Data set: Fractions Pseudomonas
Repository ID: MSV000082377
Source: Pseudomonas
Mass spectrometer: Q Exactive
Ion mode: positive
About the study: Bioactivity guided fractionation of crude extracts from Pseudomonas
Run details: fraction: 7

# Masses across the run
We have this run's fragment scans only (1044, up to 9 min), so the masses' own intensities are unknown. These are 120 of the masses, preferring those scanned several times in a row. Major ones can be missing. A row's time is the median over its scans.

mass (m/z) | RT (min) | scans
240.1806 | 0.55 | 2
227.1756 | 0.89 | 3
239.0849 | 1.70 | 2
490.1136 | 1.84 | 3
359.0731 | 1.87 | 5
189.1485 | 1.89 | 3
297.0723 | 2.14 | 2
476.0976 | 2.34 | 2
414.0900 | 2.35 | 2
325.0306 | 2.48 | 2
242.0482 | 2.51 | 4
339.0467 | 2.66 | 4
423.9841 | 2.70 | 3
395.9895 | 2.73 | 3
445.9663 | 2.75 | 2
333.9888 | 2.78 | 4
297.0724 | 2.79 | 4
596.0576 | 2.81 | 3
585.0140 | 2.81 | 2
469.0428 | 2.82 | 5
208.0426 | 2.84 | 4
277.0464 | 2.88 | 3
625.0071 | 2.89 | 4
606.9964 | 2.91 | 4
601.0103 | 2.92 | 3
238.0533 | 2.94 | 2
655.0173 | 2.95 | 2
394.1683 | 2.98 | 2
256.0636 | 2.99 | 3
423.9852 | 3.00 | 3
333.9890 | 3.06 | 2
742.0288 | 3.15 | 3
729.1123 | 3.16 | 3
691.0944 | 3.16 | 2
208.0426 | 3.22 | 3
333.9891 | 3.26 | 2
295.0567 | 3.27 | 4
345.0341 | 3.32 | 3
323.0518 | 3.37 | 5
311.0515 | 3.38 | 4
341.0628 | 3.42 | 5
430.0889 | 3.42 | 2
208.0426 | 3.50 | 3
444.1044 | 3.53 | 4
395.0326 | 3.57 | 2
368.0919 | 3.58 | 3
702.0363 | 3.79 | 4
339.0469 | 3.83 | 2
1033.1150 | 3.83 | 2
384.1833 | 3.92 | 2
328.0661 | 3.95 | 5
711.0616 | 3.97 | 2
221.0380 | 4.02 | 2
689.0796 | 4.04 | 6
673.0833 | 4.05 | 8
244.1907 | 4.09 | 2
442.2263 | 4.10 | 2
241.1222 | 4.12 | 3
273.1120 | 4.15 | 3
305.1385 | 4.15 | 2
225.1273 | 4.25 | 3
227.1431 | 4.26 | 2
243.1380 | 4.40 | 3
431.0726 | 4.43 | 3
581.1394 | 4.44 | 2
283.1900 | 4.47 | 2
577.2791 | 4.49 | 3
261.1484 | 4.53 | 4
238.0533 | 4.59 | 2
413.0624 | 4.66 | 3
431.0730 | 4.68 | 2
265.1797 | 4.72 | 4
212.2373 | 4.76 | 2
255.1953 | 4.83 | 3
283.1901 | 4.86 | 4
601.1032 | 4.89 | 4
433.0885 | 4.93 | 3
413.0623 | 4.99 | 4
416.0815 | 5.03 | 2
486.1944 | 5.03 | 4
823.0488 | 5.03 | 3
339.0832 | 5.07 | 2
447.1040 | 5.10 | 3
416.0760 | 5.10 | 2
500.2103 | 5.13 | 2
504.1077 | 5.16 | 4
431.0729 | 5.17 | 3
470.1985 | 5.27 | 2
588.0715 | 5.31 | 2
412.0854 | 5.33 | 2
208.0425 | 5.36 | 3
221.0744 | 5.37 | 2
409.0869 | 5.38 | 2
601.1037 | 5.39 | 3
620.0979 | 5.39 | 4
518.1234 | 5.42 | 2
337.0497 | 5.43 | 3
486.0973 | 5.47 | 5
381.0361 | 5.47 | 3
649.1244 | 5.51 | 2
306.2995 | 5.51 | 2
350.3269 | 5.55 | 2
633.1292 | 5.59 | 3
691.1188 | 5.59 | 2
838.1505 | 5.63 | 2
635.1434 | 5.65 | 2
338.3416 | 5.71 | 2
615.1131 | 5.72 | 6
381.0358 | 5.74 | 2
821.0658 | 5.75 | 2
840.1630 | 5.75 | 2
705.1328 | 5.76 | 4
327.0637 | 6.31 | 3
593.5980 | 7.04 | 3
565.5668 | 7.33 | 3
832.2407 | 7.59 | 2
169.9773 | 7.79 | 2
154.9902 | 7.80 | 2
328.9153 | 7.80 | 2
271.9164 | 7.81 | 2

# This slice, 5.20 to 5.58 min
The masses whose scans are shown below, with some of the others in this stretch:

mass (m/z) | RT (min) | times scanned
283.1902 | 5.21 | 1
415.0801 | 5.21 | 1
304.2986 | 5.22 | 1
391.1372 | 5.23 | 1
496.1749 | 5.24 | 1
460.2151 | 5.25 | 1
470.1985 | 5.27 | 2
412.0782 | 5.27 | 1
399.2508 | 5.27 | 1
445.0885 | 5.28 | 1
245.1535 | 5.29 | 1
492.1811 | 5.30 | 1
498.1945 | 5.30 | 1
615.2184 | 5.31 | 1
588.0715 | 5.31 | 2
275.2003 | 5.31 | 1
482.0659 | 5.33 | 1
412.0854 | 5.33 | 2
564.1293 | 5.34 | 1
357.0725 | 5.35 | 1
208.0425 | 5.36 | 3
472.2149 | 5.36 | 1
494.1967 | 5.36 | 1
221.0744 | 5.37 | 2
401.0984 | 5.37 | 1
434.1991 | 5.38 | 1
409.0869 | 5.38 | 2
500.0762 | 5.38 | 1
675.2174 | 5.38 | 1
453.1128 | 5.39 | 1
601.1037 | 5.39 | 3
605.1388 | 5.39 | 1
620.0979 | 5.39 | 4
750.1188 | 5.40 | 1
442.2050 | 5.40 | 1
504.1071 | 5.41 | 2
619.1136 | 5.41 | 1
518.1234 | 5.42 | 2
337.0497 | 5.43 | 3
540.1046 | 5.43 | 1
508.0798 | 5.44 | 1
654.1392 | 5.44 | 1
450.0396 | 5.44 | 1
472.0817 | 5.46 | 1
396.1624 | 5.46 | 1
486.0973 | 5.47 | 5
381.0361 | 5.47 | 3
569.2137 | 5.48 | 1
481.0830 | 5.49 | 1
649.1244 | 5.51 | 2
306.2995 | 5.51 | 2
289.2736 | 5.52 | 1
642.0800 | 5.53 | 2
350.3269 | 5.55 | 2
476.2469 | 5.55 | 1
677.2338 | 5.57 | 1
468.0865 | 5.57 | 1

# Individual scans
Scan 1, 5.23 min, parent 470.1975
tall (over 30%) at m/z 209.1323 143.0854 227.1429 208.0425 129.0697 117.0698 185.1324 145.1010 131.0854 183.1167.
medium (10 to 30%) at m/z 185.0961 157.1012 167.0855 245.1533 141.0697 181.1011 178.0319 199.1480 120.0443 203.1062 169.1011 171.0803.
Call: Tentative composition C26H32NO5S+. This ion alone may not settle the call. Estimated probability 0.59.
Peak formulas, by exact mass: m/z 117.0698 C9H9+; m/z 120.0443 C7H6NO+; m/z 129.0697 C10H9+; m/z 131.0854 C10H11+; m/z 141.0697 C11H9+; m/z 143.0854 C11H11+; m/z 145.1010 C11H13+; m/z 157.1012 C12H13+; m/z 167.0855 C13H11+; m/z 169.1011 C13H13+; m/z 171.0803 C12H11O+; m/z 178.0319 C9H8NOS+; m/z 181.1011 C14H13+; m/z 183.1167 C14H15+; m/z 185.0961 C13H13O+; m/z 185.1324 C14H17+; m/z 199.1480 C15H19+; m/z 203.1062 C13H15O2+; m/z 208.0425 C10H10NO2S+; m/z 209.1323 C16H17+; m/z 227.1429 C16H19O+; m/z 245.1533 C16H21O2+

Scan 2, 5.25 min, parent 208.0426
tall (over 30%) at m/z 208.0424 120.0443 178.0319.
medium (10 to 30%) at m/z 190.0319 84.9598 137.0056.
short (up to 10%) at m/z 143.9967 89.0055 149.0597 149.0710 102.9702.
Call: Composition C10H10NO2S+; not identified further. Estimated probability 1.00.
Peak formulas, by exact mass: m/z 89.0055 C3H5OS+; m/z 120.0443 C7H6NO+; m/z 137.0056 C7H5OS+; m/z 149.0597 C9H9O2+; m/z 178.0319 C9H8NOS+; m/z 190.0319 C10H8NOS+; m/z 208.0424 C10H10NO2S+ (precursor)

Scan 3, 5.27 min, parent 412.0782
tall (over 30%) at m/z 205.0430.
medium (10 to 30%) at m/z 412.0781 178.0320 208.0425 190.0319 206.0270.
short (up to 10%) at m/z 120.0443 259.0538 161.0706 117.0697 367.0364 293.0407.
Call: Candidate ion formulas, none certain: C17H19FN3O4S2+ 0.69; C20H18N3O3S2+ 0.29. The first would be C17H18FN3O4S2 as [M+H]+. Assuming C17H19FN3O4S2+: assigned ions: 208.0425 C10H10NO2S+, 190.0319 C10H8NOS+, 178.0320 C9H8NOS+, 161.0706 C9H9N2O+, 120.0443 C7H6NO+, 117.0697 C9H9+.

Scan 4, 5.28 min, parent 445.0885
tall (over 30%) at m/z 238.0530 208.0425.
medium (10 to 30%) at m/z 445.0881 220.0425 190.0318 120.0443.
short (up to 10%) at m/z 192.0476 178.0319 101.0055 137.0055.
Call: Tentative composition C21H21N2O5S2+. A better scan would help confirm this. Estimated probability 0.83.
Peak formulas, by exact mass: m/z 101.0055 C4H5OS+; m/z 120.0443 C7H6NO+; m/z 137.0055 C7H5OS+; m/z 178.0319 C9H8NOS+; m/z 190.0318 C10H8NOS+; m/z 192.0476 C10H10NOS+; m/z 208.0425 C10H10NO2S+; m/z 220.0425 C11H10NO2S+; m/z 238.0530 C11H12NO3S+; m/z 445.0881 C21H21N2O5S2+ (precursor)

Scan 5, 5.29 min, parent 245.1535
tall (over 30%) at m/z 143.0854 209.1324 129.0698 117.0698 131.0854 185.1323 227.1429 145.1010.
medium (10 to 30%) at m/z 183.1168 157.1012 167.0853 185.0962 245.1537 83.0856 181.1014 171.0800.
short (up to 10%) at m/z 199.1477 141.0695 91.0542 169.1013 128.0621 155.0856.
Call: Composition C16H21O2+; not identified further. Estimated probability 1.00.
Peak formulas, by exact mass: m/z 83.0856 C6H11+; m/z 91.0542 C7H7+; m/z 117.0698 C9H9+; m/z 129.0698 C10H9+; m/z 131.0854 C10H11+; m/z 141.0695 C11H9+; m/z 143.0854 C11H11+; m/z 145.1010 C11H13+; m/z 155.0856 C12H11+; m/z 157.1012 C12H13+; m/z 167.0853 C13H11+; m/z 169.1013 C13H13+; m/z 171.0800 C12H11O+; m/z 181.1014 C14H13+; m/z 183.1168 C14H15+; m/z 185.0962 C13H13O+; m/z 185.1323 C14H17+; m/z 199.1477 C15H19+; m/z 209.1324 C16H17+; m/z 227.1429 C16H19O+; m/z 245.1537 C16H21O2+ (precursor)

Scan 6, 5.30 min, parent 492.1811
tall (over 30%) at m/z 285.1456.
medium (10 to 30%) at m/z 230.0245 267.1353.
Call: Candidate ion formulas, none certain: C26H31NNaO5S+ 0.14.

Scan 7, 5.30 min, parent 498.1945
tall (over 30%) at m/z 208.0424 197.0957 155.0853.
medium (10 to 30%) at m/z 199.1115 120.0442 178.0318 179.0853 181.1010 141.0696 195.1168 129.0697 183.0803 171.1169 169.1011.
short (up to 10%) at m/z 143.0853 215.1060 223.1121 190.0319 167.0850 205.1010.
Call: Candidate ion formulas, none certain: C27H32NO6S+ 0.78. Assuming C27H32NO6S+: assigned ions: 223.1121 C16H15O+, 215.1060 C14H15O2+, 208.0424 C10H10NO2S+, 199.1115 C14H15O+, 197.0957 C14H13O+, 195.1168 C15H15+, 190.0319 C10H8NOS+, 183.0803 C13H11O+, 181.1010 C14H13+, 179.0853 C14H11+, 178.0318 C9H8NOS+, 171.1169 C13H15+, 169.1011 C13H13+, 155.0853 C12H11+, 143.0853 C11H11+, 141.0696 C11H9+, 129.0697 C10H9+, 120.0442 C7H6NO+.

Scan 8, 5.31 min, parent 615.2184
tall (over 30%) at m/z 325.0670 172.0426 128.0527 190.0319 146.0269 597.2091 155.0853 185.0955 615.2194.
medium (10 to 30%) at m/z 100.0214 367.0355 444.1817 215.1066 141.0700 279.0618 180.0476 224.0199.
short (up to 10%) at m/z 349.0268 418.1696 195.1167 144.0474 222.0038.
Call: C31H36FN2O8S+ fits the precursor's mass; [M+H]+ of C31H35FN2O8S. Structure not assigned.
Peak formulas, by exact mass: m/z 100.0214 C4H6NS+; m/z 128.0527 C6H10NS+; m/z 144.0474 C6H10NOS+; m/z 146.0269 C5H8NO2S+; m/z 155.0853 C12H11+; m/z 172.0426 C7H10NO2S+; m/z 180.0476 C9H10NOS+; m/z 185.0955 C13H13O+; m/z 190.0319 C10H8NOS+; m/z 597.2091 C31H34FN2O7S+; m/z 615.2194 C31H36FN2O8S+ (precursor)

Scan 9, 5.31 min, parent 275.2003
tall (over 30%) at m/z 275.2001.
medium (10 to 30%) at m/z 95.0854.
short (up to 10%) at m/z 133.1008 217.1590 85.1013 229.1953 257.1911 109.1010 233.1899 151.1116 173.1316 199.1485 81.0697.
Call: Composition C18H27O2+; not identified further. Estimated probability 0.99.
Peak formulas, by exact mass: m/z 81.0697 C6H9+; m/z 85.1013 C6H13+; m/z 95.0854 C7H11+; m/z 109.1010 C8H13+; m/z 133.1008 C10H13+; m/z 151.1116 C10H15O+; m/z 173.1316 C13H17+; m/z 199.1485 C15H19+; m/z 217.1590 C15H21O+; m/z 229.1953 C17H25+; m/z 233.1899 C16H25O+; m/z 257.1911 C18H25O+; m/z 275.2001 C18H27O2+ (precursor)

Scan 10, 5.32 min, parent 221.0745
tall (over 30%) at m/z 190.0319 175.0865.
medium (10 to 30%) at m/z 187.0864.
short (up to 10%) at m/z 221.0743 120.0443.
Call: Composition C11H13N2OS+; not identified further. Estimated probability 0.99.
Peak formulas, by exact mass: m/z 120.0443 C7H6NO+; m/z 175.0865 C10H11N2O+; m/z 187.0864 C11H11N2O+; m/z 190.0319 C10H8NOS+; m/z 221.0743 C11H13N2OS+ (precursor)

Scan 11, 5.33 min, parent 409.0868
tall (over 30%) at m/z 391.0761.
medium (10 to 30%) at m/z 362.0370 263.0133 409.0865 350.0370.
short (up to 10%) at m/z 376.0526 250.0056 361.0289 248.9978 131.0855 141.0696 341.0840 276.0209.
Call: Mass differences fit H2O to 391.0761. Candidate ion formulas, none certain: C17H17N2O10+ 0.53; C23H19Cl2N2O+ 0.33. The first would be C17H16N2O10 as [M+H]+. Assuming C17H17N2O10+: fragment formulas: 391.0761 C17H15N2O9+, 361.0289 C15H9N2O9+, 263.0133 C7H7N2O9+, 248.9978 C6H5N2O9+.

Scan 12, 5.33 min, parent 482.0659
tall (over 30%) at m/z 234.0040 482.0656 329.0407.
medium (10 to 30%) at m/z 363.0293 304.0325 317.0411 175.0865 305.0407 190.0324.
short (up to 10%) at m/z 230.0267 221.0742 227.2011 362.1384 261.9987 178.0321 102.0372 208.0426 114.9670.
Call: C23H20N3O3S3+; most likely C23H19N3O3S3 as [M+H]+. No structure assigned. Estimated probability 0.84.
Peak formulas, by exact mass: m/z 102.0372 C4H8NS+; m/z 175.0865 C10H11N2O+; m/z 178.0321 C9H8NOS+; m/z 190.0324 C10H8NOS+; m/z 221.0742 C11H13N2OS+; m/z 230.0267 C12H8NO2S+; m/z 234.0040 C11H8NOS2+; m/z 261.9987 C12H8NO2S2+; m/z 317.0411 C15H13N2O2S2+; m/z 329.0407 C16H13N2O2S2+; m/z 363.0293 C16H15N2O2S3+; m/z 482.0656 C23H20N3O3S3+ (precursor)

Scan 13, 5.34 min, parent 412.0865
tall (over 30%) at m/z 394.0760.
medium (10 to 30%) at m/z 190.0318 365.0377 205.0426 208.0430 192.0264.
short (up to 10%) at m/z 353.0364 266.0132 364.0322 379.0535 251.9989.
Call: Best formula C18H16ClF2N3O4 as [M+H]+; not identified further.
Peak formulas, by exact mass: m/z 190.0318 C7H6F2NO3+; m/z 192.0264 C10H4F2NO+; m/z 251.9989 C7H5ClF2N3O3+; m/z 394.0760 C18H15ClF2N3O3+

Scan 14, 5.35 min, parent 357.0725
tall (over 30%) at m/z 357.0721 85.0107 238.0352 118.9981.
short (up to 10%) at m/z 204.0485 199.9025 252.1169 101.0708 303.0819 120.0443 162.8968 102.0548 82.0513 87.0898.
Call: C18H17N2O2S2+; most likely C18H16N2O2S2 as [M+H]+. No structure assigned. Estimated probability 0.87.
Peak formulas, by exact mass: m/z 85.0107 C4H5S+; m/z 101.0708 C4H9N2O+; m/z 102.0548 C4H8NO2+; m/z 118.9981 C4H7S2+; m/z 120.0443 C7H6NO+; m/z 204.0485 C11H10NOS+; m/z 238.0352 C11H12NOS2+; m/z 357.0721 C18H17N2O2S2+ (precursor)
Chance of each structure for C18H16N2O2S2 [M+H]+: Oc1ccccc1C1=NC(C2CSC(c3ccccc3O)=N2)CS1 (in silico) (13%); something else (87%)

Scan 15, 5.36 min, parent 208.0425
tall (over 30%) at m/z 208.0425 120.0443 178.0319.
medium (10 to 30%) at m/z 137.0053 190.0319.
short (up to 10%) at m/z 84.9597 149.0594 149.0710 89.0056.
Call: Composition C10H10NO2S+; not identified further. Estimated probability 1.00.
Peak formulas, by exact mass: m/z 89.0056 C3H5OS+; m/z 120.0443 C7H6NO+; m/z 137.0053 C7H5OS+; m/z 149.0594 C9H9O2+; m/z 178.0319 C9H8NOS+; m/z 190.0319 C10H8NOS+; m/z 208.0425 C10H10NO2S+ (precursor)

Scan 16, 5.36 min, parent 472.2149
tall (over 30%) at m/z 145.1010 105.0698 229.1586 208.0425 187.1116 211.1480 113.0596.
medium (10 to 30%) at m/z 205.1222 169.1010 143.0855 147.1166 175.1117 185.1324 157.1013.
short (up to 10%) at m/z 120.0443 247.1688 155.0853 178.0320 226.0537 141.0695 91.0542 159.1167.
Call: Tentative composition C26H34NO5S+. Estimated probability 0.52.
Peak formulas, by exact mass: m/z 91.0542 C7H7+; m/z 105.0698 C8H9+; m/z 113.0596 C6H9O2+; m/z 120.0443 C7H6NO+; m/z 141.0695 C11H9+; m/z 143.0855 C11H11+; m/z 145.1010 C11H13+; m/z 147.1166 C11H15+; m/z 155.0853 C12H11+; m/z 157.1013 C12H13+; m/z 159.1167 C12H15+; m/z 169.1010 C13H13+; m/z 175.1117 C12H15O+; m/z 178.0320 C9H8NOS+; m/z 185.1324 C14H17+; m/z 187.1116 C13H15O+; m/z 205.1222 C13H17O2+; m/z 208.0425 C10H10NO2S+; m/z 211.1480 C16H19+; m/z 226.0537 C10H12NO3S+; m/z 229.1586 C16H21O+; m/z 247.1688 C16H23O2+

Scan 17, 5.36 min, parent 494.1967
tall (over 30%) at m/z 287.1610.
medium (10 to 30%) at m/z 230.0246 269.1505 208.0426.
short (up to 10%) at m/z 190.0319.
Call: Candidate ion formulas, none certain: C17H33N3NaO12+ 0.14.

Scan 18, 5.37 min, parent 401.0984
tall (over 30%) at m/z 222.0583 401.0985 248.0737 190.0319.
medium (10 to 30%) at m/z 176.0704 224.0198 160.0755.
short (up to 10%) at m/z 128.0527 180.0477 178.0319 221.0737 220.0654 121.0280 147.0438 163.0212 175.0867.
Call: C20H21N2O3S2+; most likely C20H20N2O3S2 as [M+H]+. No structure assigned. Estimated probability 0.93.
Peak formulas, by exact mass: m/z 128.0527 C6H10NS+; m/z 160.0755 C10H10NO+; m/z 176.0704 C10H10NO2+; m/z 178.0319 C9H8NOS+; m/z 180.0477 C9H10NOS+; m/z 190.0319 C10H8NOS+; m/z 221.0737 C11H13N2OS+; m/z 222.0583 C11H12NO2S+; m/z 224.0198 C10H10NOS2+; m/z 248.0737 C13H14NO2S+; m/z 401.0985 C20H21N2O3S2+ (precursor)

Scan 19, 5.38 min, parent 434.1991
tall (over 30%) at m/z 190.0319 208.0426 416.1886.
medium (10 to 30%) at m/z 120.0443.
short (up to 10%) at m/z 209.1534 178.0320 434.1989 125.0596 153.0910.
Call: Mass differences fit H2O to 416.1886. Candidate ion formulas, none certain: C17H33NNaO10+ 0.67; C23H32NO5S+ 0.16. The first would be C17H33NO10 as [M+Na]+. Assuming C17H33NNaO10+: assigned ions: 416.1886 C17H31NNaO9+, 209.1534 C13H21O2+, 208.0426 C4H11NNaO7+, 190.0319 C4H9NNaO6+, 178.0320 C3H9NNaO6+, 120.0443 C7H6NO+.

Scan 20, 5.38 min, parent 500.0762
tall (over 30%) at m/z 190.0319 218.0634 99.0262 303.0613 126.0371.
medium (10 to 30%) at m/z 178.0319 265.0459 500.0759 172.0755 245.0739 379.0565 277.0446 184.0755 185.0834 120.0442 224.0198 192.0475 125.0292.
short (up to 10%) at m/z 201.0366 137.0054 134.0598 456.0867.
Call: C23H22N3O4S3+; most likely C23H21N3O4S3 as [M+H]+. No structure assigned. Estimated probability 0.85.
Peak formulas, by exact mass: m/z 99.0262 C5H7S+; m/z 120.0442 C7H6NO+; m/z 125.0292 C6H7NS+•; m/z 126.0371 C6H8NS+; m/z 134.0598 C8H8NO+; m/z 137.0054 C7H5OS+; m/z 172.0755 C11H10NO+; m/z 178.0319 C9H8NOS+; m/z 185.0834 C12H11NO+•; m/z 190.0319 C10H8NOS+; m/z 192.0475 C10H10NOS+; m/z 218.0634 C12H12NOS+; m/z 224.0198 C10H10NOS2+; m/z 245.0739 C13H13N2OS+; m/z 265.0459 C12H13N2OS2+; m/z 277.0446 C10H15NO4S2+•; m/z 303.0613 C15H15N2OS2+; m/z 379.0565 C20H15N2O2S2+; m/z 456.0867 C22H22N3O2S3+; m/z 500.0759 C23H22N3O4S3+ (precursor)

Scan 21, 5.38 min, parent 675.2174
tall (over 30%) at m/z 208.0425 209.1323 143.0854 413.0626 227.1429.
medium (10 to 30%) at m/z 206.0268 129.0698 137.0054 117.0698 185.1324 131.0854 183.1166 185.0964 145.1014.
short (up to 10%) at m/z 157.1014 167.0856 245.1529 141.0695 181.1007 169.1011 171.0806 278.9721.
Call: Fragments with one fitting formula: 169.1011 C13H13+, 157.1014 C12H13+, 145.1014 C11H13+, 143.0854 C11H11+, 141.0695 C11H9+, 131.0854 C10H11+, 129.0698 C10H9+, 117.0698 C9H9+. Candidate ion formulas, none certain: C27H39N4O14S+ 0.15.

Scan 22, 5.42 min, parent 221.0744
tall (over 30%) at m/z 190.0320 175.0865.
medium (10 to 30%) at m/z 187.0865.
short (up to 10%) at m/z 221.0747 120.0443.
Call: Composition C11H13N2OS+; not identified further. Estimated probability 0.99.
Peak formulas, by exact mass: m/z 120.0443 C7H6NO+; m/z 175.0865 C10H11N2O+; m/z 187.0865 C11H11N2O+; m/z 190.0320 C10H8NOS+; m/z 221.0747 C11H13N2OS+ (precursor)

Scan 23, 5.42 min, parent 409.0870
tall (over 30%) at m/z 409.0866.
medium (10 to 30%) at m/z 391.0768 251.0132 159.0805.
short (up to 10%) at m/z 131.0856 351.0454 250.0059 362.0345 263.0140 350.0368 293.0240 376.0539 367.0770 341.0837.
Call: Mass differences fit H2O to 391.0768. Fragments with one fitting formula: 131.0856 C10H11+.

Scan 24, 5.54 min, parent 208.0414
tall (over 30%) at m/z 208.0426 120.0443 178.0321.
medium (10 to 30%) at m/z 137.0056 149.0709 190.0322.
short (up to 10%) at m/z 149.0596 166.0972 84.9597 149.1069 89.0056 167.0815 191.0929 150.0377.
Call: C10H10NO2S+; most likely C10H9NO2S as [M+H]+. No structure assigned. Estimated probability 0.81.
Peak formulas, by exact mass: m/z 120.0443 C7H6NO+; m/z 137.0056 C7H5OS+; m/z 149.0596 C9H9O2+; m/z 178.0321 C9H8NOS+; m/z 190.0322 C10H8NOS+; m/z 208.0426 C10H10NO2S+ (precursor)

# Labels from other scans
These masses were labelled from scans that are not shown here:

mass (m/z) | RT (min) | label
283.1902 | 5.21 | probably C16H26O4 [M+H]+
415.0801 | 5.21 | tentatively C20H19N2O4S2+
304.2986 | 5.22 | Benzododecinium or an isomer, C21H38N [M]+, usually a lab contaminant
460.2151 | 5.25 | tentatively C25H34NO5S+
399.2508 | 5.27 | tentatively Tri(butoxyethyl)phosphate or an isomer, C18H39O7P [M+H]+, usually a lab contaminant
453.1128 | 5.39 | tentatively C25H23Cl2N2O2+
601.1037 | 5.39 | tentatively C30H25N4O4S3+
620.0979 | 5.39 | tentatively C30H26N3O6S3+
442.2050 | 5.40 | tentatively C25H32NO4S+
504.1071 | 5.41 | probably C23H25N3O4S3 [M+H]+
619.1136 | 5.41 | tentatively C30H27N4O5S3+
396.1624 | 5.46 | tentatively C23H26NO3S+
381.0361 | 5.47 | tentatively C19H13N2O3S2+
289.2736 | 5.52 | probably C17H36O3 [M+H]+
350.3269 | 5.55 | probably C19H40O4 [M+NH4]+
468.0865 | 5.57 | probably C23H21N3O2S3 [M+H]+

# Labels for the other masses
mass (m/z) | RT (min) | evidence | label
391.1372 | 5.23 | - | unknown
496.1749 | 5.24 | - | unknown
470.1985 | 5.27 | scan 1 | tentatively C26H32NO5S+
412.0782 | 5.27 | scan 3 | unknown
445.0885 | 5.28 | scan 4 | tentatively C21H21N2O5S2+
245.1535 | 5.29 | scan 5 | C16H21O2+
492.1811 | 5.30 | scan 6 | unknown
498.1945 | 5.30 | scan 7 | unknown
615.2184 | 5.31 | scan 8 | probably C31H35FN2O8S [M+H]+
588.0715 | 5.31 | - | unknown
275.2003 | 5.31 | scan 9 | C18H27O2+
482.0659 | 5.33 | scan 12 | probably C23H19N3O3S3 [M+H]+
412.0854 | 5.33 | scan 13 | probably C18H16ClF2N3O4 [M+H]+
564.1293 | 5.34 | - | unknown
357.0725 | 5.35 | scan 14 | probably C18H16N2O2S2 [M+H]+
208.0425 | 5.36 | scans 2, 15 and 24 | probably C10H9NO2S [M+H]+
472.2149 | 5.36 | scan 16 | tentatively C26H34NO5S+
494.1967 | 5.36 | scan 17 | unknown
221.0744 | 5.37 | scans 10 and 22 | C11H13N2OS+
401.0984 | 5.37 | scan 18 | probably C20H20N2O3S2 [M+H]+
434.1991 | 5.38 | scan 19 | unknown
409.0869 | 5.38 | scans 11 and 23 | unknown
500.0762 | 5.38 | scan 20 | probably C23H21N3O4S3 [M+H]+
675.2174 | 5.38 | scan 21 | unknown
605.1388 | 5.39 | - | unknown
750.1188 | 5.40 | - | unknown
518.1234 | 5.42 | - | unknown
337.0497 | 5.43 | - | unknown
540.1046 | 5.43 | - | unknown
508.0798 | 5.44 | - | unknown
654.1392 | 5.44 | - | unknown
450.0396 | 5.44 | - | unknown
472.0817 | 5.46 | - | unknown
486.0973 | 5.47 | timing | probably [M+H-H2O]+ of the molecule that gives 504.1071 (C23H25N3O4S3)
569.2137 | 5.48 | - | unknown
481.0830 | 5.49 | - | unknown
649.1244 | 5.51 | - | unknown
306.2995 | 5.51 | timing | probably [M+NH4]+ of the molecule that gives 289.2736 (C17H36O3)
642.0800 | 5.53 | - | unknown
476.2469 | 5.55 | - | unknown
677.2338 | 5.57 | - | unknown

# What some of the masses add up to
- At 5.41 min, 2 masses probably come from one molecule, C23H25N3O4S3: 504.1071 [M+H]+ and 486.0973 [M+H-H2O]+.
- At 5.52 min, 2 masses probably come from one molecule, C17H36O3: 289.2736 [M+H]+ and 306.2995 [M+NH4]+.